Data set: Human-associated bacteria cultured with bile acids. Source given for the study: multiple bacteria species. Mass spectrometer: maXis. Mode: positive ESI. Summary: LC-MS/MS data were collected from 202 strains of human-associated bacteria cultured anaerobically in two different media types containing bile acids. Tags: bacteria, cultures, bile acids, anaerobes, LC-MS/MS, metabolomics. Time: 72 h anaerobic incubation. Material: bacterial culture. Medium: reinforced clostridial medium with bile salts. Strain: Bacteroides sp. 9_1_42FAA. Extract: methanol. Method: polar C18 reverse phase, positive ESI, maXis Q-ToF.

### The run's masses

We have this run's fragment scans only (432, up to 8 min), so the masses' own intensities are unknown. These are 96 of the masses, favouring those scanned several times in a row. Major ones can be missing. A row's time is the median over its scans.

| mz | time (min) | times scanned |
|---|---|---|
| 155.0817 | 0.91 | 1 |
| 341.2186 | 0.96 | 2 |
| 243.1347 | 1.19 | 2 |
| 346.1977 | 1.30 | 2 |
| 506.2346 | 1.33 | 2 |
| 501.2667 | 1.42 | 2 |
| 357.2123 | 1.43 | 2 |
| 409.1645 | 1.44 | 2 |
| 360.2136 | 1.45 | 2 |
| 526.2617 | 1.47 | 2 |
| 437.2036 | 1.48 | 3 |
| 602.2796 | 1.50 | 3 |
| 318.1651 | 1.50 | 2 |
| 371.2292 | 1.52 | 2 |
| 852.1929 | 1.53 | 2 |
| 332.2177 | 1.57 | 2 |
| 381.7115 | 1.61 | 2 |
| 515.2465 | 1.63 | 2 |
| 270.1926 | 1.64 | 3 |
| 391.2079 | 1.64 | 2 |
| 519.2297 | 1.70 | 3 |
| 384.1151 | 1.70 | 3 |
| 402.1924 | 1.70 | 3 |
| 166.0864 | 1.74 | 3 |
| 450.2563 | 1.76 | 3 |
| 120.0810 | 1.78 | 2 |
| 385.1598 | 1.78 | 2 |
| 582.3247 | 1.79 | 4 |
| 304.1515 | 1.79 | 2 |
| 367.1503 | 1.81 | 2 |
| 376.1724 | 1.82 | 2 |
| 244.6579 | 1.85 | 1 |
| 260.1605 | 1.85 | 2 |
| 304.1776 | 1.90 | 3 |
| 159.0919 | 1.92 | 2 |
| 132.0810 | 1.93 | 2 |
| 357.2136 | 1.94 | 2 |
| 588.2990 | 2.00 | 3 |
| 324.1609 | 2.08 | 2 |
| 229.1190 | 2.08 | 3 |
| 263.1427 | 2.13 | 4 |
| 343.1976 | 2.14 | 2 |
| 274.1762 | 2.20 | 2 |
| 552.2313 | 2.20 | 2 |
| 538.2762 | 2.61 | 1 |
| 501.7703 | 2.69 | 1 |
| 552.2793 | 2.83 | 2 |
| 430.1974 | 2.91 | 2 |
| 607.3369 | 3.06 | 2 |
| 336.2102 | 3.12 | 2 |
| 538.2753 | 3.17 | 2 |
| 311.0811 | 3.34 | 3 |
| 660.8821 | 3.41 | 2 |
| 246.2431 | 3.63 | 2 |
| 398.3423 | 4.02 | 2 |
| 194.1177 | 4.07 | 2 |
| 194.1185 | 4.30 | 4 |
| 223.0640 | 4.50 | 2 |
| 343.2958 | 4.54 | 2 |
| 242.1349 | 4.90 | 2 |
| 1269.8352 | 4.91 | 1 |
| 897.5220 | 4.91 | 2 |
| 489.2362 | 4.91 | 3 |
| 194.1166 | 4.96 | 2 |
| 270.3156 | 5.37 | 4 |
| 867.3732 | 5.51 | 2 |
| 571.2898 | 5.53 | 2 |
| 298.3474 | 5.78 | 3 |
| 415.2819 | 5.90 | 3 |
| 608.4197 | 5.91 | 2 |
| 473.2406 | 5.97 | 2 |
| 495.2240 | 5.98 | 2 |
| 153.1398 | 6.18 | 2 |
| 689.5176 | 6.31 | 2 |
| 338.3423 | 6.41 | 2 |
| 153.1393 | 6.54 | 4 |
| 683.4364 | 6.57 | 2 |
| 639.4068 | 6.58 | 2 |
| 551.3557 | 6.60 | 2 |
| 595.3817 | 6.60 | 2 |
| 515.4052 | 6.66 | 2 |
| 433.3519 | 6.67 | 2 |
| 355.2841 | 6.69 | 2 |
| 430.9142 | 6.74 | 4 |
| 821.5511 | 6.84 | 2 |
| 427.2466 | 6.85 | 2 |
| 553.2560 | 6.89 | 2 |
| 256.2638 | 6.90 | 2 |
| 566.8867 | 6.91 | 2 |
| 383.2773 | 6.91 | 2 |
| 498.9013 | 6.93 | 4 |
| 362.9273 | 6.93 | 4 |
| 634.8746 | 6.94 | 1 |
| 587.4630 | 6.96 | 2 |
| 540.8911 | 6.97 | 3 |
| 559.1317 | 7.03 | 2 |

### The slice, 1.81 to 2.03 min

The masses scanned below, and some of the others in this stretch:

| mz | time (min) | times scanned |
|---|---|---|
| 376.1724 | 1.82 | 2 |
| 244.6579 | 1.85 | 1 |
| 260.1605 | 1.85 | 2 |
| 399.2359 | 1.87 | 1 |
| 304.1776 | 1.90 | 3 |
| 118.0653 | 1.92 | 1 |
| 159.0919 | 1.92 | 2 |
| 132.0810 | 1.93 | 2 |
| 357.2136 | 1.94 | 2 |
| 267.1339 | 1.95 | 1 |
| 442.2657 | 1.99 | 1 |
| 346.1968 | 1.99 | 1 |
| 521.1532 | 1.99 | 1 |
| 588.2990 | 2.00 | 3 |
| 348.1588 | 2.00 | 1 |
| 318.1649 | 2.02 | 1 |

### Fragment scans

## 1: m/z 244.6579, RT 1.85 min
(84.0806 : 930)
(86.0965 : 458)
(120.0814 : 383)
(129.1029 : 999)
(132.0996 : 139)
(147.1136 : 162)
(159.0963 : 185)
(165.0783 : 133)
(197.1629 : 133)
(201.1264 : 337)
No confident formula. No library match.

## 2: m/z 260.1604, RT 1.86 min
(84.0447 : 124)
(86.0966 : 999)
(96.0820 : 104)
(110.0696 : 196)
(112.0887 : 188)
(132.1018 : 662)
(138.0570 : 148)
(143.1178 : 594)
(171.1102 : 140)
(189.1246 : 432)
Ion C11H22N3O4+, likely [M+H]+ of C11H21N3O4; structure open. Estimated probability 0.83. Class: Carboxylic acids and derivatives.
Chance of each structure for C11H21N3O4 [M+H]+: Gly-Ala-Ile, CCC(C)C(NC(=O)C(C)NC(=O)CN)C(=O)O, p=0.07; Ala-Gly-Ile, CCC(C)C(NC(=O)CNC(=O)C(C)N)C(=O)O, p=0.07; Gly-Ile-Ala, CCC(C)C(NC(=O)CN)C(=O)NC(C)C(=O)O, p=0.06; none of these, p=0.80

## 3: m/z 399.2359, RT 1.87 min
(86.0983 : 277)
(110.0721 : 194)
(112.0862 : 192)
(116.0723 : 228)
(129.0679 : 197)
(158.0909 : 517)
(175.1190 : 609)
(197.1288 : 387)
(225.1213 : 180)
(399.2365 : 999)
Tentatively Pyroglutamylisoleucylarginine, CCC(C)C(NC(=O)C1CCC(=O)N1)C(=O)NC(CCCN=C(N)N)C(=O)O or a related isomer (C17H30N6O5, [M+H]+). Estimated probability 0.56.
Chance of each structure for C17H30N6O5 [M+H]+: Pyroglutamylisoleucylarginine, CCC(C)C(NC(=O)C1CCC(=O)N1)C(=O)NC(CCCN=C(N)N)C(=O)O, p=0.20; CC(C)CC(NC(=O)C1CCC(=O)N1)C(=O)NC(CCCN=C(N)N)C(=O)O, p=0.10; none of these, p=0.70

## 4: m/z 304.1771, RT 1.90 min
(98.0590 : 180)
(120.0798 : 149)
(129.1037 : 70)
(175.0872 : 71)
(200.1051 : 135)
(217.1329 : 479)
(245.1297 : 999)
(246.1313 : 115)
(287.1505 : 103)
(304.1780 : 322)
Mass differences fit NH3 to 287.1505. [M+H]+ of C15H21N5O2; probably N=C(N)NCCCC1NC(=O)C(Cc2ccccc2)NC1=O or a near isomer. Estimated probability 0.74. Class: Carboxylic acids and derivatives.

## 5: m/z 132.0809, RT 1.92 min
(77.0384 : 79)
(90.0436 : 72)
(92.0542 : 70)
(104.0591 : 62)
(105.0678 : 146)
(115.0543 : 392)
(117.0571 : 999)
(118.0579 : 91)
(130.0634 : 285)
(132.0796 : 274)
Mass differences fit NH3 to 115.0543. Ion formula C9H10N+; adduct and structure open. A better scan would help confirm this. Estimated probability 0.98.

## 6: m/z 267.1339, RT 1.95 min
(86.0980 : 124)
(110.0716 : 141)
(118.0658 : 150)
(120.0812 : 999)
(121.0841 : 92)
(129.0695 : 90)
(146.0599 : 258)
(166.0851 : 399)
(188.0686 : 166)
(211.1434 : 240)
Best ion formula, uncertain: C13H19N2O4+. Estimated probability 0.55.

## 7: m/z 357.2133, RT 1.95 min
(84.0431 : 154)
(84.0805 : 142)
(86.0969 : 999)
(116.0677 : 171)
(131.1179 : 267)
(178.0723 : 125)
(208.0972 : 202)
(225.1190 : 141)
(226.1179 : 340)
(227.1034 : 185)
Tentatively Ile-Gln-Pro, CCC(C)C(N)C(=O)NC(CCC(N)=O)C(=O)N1CCCC1C(=O)O or a related isomer (C16H28N4O5, [M+H]+). Estimated probability 0.50. Class: Carboxylic acids and derivatives.

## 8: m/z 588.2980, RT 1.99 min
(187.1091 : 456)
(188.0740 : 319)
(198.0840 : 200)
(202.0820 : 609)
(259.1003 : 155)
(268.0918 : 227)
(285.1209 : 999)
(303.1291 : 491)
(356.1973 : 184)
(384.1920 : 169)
Ion C24H42N7O10+, likely [M+H]+ of C24H41N7O10; structure open. Estimated probability 0.90. Class: Carboxylic acids and derivatives.

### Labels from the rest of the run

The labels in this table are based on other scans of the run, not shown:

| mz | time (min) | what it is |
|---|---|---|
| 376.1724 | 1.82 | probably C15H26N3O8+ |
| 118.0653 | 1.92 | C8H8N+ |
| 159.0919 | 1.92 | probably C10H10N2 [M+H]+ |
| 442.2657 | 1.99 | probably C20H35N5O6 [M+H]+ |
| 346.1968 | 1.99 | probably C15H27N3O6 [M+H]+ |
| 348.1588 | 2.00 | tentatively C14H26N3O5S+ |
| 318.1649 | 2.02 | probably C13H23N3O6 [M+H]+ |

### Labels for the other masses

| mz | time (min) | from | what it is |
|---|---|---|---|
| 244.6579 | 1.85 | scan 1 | unlabelled |
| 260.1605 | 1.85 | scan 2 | probably C11H21N3O4 [M+H]+ |
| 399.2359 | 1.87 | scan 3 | tentatively Pyroglutamylisoleucylarginine or an isomer, C17H30N6O5 [M+H]+ |
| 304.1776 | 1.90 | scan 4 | likely N=C(N)NCCCC1NC(=O)C(Cc2ccccc2)NC1=O or an isomer, C15H21N5O2 [M+H]+ |
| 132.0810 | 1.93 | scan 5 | probably C9H10N+ |
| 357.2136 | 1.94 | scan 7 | tentatively Ile-Gln-Pro or an isomer, C16H28N4O5 [M+H]+ |
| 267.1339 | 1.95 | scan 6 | tentatively C13H19N2O4+ |
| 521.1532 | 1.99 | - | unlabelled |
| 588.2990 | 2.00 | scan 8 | probably C24H41N7O10 [M+H]+ |